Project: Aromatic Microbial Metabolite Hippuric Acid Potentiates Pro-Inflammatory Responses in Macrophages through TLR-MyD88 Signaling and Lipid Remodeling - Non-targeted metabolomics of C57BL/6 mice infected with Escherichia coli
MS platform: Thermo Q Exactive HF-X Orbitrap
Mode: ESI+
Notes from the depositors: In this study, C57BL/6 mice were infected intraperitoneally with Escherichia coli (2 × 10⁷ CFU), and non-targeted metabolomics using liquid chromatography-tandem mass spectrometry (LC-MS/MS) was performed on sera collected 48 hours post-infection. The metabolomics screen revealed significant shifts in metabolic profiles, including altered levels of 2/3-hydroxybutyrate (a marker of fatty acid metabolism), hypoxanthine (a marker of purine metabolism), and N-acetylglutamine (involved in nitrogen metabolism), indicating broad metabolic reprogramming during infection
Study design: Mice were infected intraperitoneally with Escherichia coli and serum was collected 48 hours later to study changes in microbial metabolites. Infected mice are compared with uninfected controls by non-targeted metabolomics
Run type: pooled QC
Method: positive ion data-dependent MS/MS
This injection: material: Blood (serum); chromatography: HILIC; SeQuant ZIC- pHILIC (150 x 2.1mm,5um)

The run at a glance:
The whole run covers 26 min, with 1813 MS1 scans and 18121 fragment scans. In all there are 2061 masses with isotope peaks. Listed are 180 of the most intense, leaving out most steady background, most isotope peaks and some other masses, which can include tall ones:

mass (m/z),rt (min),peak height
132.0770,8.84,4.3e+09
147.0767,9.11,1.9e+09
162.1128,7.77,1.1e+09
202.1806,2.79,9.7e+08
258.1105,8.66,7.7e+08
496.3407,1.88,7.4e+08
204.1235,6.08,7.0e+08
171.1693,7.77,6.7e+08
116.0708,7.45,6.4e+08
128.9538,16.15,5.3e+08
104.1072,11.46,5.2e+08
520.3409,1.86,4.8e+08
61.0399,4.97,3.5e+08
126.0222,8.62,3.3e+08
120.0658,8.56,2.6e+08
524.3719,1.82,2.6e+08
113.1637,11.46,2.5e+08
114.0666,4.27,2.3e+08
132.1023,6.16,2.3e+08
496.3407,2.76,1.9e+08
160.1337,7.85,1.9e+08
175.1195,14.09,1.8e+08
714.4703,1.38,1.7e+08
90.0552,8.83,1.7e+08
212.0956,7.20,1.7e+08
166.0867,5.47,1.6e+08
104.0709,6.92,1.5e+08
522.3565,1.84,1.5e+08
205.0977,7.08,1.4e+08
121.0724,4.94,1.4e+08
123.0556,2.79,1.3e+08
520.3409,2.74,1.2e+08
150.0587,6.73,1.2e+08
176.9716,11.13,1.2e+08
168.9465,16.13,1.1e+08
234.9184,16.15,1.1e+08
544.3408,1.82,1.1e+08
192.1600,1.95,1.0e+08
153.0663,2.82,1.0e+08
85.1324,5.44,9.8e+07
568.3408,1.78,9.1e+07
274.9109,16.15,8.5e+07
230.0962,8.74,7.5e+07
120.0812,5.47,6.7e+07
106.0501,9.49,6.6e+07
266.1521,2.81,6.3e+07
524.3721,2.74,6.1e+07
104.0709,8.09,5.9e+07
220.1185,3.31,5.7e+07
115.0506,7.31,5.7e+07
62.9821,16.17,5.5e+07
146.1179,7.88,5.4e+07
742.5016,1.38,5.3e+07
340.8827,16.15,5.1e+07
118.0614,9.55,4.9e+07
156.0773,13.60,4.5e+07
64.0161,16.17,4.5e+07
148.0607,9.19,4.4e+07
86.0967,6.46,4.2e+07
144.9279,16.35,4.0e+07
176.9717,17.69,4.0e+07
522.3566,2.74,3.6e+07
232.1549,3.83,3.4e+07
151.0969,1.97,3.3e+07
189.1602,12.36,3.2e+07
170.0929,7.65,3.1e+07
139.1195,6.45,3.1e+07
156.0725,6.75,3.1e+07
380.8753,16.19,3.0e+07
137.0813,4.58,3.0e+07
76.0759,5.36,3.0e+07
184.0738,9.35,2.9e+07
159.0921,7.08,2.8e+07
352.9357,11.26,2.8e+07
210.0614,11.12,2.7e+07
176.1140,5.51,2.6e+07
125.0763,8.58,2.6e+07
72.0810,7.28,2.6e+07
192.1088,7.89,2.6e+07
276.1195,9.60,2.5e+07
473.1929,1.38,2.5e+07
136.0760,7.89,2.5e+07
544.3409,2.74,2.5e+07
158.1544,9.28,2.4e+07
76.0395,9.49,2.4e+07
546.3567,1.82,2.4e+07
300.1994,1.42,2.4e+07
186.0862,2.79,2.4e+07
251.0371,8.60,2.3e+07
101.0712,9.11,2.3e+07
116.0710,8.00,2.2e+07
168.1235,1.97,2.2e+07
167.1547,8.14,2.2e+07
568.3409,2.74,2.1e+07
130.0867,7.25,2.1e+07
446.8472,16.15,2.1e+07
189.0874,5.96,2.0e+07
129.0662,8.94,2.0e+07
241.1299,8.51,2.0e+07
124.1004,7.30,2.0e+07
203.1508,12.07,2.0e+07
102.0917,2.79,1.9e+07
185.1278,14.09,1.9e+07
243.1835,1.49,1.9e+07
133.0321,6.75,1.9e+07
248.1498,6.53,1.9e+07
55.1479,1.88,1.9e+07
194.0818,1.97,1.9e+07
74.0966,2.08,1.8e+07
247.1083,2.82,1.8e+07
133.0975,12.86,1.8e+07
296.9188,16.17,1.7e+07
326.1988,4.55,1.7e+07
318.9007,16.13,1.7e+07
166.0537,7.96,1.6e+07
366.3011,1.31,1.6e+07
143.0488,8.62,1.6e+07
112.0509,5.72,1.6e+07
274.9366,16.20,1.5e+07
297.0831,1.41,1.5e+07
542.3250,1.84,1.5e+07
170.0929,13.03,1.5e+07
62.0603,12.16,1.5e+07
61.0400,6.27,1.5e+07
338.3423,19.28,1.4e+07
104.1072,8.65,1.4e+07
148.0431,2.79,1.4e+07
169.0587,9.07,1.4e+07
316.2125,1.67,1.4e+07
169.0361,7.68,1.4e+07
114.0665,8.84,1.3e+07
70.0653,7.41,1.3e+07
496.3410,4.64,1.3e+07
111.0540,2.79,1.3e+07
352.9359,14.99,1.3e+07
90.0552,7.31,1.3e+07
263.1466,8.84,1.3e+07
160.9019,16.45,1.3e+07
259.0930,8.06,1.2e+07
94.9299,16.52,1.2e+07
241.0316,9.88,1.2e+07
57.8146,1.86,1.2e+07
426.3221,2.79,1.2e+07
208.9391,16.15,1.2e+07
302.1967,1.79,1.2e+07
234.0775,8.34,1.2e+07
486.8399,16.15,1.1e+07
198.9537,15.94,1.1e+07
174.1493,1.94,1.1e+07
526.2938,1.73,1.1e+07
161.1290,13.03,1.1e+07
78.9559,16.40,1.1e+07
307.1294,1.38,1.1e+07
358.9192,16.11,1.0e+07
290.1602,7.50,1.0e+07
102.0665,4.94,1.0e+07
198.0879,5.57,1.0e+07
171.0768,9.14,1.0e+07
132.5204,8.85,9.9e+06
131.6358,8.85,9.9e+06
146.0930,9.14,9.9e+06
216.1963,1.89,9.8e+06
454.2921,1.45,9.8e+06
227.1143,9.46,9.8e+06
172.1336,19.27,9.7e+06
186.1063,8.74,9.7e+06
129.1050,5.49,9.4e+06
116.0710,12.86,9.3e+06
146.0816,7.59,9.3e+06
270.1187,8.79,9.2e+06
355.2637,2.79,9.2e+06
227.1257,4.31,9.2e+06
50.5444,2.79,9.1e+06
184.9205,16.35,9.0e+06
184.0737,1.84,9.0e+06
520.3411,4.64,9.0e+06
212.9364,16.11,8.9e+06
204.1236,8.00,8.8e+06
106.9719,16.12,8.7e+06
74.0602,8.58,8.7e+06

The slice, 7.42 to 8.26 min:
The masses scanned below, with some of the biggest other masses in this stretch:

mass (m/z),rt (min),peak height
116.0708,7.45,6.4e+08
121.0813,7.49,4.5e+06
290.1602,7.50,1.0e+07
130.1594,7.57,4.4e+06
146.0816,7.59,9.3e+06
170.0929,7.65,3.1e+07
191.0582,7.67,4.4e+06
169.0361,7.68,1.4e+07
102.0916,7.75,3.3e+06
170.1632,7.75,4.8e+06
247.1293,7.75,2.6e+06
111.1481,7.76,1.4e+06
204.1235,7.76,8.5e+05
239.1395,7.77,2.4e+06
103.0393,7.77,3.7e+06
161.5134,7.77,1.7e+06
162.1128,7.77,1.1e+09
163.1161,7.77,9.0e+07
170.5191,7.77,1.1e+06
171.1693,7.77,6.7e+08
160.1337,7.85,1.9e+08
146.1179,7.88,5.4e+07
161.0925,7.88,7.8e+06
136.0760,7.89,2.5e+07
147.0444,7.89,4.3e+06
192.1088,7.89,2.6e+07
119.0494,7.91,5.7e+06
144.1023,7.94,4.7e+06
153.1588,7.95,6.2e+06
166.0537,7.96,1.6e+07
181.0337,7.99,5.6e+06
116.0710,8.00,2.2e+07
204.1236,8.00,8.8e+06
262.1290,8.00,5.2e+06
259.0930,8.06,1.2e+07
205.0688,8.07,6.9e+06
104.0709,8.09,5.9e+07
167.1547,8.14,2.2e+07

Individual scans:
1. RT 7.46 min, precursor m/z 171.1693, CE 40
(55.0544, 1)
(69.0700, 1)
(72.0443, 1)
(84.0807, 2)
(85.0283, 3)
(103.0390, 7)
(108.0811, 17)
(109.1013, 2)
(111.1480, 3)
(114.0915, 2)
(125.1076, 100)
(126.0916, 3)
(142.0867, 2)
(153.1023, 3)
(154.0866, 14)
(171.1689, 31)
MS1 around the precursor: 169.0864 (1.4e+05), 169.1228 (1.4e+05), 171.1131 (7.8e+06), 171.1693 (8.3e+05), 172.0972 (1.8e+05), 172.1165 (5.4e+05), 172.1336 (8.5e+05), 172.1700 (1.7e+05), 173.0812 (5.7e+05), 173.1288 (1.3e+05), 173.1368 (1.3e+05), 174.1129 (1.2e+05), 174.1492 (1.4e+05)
Unassigned. The spectrum may be mixed.

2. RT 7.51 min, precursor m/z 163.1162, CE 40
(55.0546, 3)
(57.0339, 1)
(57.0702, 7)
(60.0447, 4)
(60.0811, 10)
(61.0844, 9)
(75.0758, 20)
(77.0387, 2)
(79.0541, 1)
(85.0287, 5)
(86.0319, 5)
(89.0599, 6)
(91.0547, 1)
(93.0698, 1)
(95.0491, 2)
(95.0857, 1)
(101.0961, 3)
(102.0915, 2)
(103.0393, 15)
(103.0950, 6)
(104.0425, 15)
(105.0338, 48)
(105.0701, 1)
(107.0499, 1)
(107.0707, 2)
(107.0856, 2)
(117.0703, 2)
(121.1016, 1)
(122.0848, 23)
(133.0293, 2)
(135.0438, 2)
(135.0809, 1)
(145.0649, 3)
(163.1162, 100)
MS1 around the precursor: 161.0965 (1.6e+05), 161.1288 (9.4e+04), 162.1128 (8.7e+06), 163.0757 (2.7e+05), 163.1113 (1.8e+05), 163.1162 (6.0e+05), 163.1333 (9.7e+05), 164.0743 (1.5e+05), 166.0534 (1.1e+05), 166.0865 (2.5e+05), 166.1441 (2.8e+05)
The ion is C7H16NO3+. The selected precursor is its M+1 isotope peak. The spectrum may be mixed.

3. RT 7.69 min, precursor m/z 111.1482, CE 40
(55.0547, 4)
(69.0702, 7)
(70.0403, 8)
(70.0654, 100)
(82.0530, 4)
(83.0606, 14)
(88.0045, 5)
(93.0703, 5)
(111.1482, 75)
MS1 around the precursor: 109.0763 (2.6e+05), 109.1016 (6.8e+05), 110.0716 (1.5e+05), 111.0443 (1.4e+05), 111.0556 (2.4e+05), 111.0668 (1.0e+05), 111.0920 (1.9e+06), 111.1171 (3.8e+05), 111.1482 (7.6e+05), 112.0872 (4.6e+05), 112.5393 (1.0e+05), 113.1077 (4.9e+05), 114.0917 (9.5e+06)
No annotation. The spectrum may be mixed.

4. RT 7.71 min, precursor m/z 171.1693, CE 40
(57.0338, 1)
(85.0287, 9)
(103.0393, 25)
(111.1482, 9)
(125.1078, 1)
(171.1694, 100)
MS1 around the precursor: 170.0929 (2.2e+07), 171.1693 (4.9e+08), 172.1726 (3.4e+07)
Neutral losses: C2H4O2 to 111.1482.

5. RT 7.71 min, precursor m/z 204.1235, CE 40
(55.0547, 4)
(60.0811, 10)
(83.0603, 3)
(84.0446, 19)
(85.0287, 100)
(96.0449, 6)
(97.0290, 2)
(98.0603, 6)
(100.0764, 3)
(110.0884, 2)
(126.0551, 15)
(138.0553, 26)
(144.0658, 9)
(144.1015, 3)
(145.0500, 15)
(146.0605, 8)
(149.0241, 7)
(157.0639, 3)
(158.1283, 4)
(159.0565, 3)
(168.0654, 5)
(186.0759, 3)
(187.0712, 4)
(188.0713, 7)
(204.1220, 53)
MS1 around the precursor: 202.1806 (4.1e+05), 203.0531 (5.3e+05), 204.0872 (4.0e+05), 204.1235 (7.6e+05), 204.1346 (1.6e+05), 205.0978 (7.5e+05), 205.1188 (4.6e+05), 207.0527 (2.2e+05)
Neutral losses: C3H9N to 145.0500. Tentative formulas, best first: C9H18NO4+ 0.62. If C9H18NO4+: assigned ions: 145.0500 C6H9O4+, 144.0658 C6H10NO3+, 138.0553 C7H8NO2+, 126.0551 C6H8NO2+, 98.0603 C5H8NO+, 96.0449 C5H6NO+, 85.0287 C4H5O2+, 84.0446 C4H6NO+, 60.0811 C3H10N+. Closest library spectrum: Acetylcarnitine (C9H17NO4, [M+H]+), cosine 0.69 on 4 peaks; too weak to name it.

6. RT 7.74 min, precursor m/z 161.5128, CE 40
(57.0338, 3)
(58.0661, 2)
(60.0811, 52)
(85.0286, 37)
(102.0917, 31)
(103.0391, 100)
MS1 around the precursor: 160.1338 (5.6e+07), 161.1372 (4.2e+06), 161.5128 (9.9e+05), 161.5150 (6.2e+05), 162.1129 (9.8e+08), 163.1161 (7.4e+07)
Unknown. The spectrum may be mixed.

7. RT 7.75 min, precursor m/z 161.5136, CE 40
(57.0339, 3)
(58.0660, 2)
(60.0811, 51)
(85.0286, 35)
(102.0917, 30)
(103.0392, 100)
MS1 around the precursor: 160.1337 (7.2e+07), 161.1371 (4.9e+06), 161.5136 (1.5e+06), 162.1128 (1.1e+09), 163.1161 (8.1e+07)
Not annotated. The spectrum may be mixed.

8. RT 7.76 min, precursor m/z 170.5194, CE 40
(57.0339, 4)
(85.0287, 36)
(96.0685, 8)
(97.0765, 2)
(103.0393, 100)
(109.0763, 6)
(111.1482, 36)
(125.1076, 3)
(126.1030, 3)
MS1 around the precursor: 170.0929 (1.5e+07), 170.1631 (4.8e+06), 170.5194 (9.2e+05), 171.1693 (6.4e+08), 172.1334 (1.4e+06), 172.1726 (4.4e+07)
Unknown. The spectrum may be mixed.

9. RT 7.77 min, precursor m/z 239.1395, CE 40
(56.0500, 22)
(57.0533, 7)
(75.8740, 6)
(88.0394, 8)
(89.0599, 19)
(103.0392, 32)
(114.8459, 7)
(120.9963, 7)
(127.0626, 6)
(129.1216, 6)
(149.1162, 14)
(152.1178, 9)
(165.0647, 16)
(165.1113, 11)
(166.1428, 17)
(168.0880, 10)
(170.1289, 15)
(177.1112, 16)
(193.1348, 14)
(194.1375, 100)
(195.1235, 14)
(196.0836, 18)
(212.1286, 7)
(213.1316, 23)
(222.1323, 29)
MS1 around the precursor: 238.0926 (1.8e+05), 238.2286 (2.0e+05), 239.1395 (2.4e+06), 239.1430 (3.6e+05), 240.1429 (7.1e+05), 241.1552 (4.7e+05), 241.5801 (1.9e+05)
Best ion formula, uncertain: C12H19N2O3+. Another ion of the same compound would help confirm this. Much of the strong signal is not assigned to this ion.

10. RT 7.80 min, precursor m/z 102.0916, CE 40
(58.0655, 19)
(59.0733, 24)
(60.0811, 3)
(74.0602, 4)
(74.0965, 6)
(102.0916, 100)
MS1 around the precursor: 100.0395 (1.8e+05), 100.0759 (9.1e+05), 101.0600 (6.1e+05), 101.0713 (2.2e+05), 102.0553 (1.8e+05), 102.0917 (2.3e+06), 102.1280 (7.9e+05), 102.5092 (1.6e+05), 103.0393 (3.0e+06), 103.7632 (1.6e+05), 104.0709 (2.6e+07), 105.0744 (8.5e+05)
The ion is C5H12NO+.
Peaks:
  58.0655 C3H8N+ (loss of C2H4O)
  60.0811 C3H10N+ (loss of C2H2O)
  74.0602 C3H8NO+ (loss of C2H4)
  74.0965 C4H12N+ (loss of CO)
  102.0916 C5H12NO+ precursor

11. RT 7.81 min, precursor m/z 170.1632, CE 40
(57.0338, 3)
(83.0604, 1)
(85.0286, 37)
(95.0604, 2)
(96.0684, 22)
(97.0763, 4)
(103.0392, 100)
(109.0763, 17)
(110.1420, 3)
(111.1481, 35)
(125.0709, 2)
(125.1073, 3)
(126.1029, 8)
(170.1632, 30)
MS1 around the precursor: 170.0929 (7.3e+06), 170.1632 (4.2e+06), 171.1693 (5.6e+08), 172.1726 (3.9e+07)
No annotation. The spectrum may be mixed.

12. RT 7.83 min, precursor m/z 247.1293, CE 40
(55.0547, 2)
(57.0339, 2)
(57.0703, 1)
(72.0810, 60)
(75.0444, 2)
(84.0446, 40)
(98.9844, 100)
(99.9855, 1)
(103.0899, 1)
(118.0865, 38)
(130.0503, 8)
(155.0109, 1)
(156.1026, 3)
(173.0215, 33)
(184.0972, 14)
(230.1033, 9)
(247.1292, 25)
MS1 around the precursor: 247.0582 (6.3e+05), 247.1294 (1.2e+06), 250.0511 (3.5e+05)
Ion C10H19N2O5+, likely [M+H]+ of C10H18N2O5; structure open. Likely class: Carboxylic acids and derivatives.
Peaks:
  72.0810 C4H10N+
  84.0446 C4H6NO+
  118.0865 C5H12NO2+
  130.0503 C5H8NO3+
  184.0972 C9H14NO3+ (loss of CH5NO2)
  230.1033 C10H16NO5+ (loss of NH3)
  247.1292 C10H19N2O5+ precursor
Structure candidates for C10H18N2O5 [M+H]+, most likely first:
  gamma-glutamylvaline, CC(C)C(NC(=O)CCC(N)C(=O)O)C(=O)O, p=0.32
  2-amino-5-[[(1S)-1-carboxybutyl]amino]-5-oxopentanoic acid, CCCC(NC(=O)CCC(N)C(=O)O)C(=O)O, p=0.09
  other, p=0.59

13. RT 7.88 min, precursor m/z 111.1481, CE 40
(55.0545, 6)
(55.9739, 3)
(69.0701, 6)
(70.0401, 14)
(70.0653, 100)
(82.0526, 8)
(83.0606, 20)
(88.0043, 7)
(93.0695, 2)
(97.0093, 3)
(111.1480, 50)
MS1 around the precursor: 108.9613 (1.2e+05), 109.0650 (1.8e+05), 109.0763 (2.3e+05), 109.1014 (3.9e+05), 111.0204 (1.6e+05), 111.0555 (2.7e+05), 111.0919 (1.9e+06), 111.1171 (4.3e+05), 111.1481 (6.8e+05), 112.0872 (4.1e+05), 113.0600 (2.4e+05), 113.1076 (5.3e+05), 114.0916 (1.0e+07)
Not annotated. The spectrum may be mixed.

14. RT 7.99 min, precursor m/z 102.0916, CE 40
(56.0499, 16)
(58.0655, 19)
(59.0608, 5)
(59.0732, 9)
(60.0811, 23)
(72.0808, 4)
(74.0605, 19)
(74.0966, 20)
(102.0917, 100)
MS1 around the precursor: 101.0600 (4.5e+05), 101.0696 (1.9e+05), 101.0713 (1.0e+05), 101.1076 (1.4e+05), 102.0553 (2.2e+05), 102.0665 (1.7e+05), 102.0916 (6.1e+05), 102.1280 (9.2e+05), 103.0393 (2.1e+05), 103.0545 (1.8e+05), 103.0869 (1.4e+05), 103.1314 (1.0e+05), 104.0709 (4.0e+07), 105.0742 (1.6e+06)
The ion is C5H12NO+.
Peaks:
  56.0499 C3H6N+ (loss of C2H6O)
  58.0655 C3H8N+ (loss of C2H4O)
  60.0811 C3H10N+ (loss of C2H2O)
  72.0808 C4H10N+ (loss of CH2O)
  74.0605 C3H8NO+ (loss of C2H4)
  74.0966 C4H12N+ (loss of CO)
  102.0917 C5H12NO+ precursor

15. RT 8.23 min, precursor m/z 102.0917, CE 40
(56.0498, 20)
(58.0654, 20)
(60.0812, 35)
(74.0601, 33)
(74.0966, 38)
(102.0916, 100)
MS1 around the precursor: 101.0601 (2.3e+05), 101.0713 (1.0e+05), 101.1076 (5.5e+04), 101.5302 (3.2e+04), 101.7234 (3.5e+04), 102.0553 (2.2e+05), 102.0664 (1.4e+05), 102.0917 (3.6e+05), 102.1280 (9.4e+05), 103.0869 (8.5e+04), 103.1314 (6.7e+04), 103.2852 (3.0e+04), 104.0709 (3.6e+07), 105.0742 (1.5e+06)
The ion is C5H12NO+.
Peaks:
  56.0498 C3H6N+ (loss of C2H6O)
  58.0654 C3H8N+ (loss of C2H4O)
  60.0812 C3H10N+ (loss of C2H2O)
  74.0601 C3H8NO+ (loss of C2H4)
  74.0966 C4H12N+ (loss of CO)
  102.0916 C5H12NO+ precursor

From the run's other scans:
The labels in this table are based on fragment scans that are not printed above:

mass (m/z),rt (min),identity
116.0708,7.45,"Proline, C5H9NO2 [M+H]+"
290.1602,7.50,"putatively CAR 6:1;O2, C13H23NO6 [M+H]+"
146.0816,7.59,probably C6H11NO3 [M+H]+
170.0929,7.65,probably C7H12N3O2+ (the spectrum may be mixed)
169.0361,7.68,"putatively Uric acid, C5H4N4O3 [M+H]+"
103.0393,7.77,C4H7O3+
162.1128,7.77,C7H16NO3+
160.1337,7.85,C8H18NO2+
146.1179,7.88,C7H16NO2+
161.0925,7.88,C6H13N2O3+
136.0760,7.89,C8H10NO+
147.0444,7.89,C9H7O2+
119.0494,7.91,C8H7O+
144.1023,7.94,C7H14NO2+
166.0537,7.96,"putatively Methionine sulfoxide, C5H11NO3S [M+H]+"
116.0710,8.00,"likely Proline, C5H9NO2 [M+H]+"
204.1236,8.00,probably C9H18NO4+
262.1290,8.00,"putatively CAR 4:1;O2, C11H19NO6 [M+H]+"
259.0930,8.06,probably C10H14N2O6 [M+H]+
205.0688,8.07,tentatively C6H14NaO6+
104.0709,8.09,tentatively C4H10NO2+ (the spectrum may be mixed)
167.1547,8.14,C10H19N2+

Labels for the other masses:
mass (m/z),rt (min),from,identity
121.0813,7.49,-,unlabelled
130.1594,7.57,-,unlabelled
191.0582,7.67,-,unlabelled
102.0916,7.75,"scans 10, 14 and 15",C5H12NO+
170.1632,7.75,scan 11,unlabelled
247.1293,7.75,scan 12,probably C10H18N2O5 [M+H]+
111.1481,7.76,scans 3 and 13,unlabelled
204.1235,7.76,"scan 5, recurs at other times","unlabelled (perhaps background, or a peak's tail)"
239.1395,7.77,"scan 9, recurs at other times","tentatively C12H19N2O3+ (the spectrum may be mixed) (perhaps background, or a peak's tail)"
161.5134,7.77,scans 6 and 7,unlabelled
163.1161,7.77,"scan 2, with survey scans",probably an isotope peak of 162.1128
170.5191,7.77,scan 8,unlabelled
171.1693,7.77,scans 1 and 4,unlabelled
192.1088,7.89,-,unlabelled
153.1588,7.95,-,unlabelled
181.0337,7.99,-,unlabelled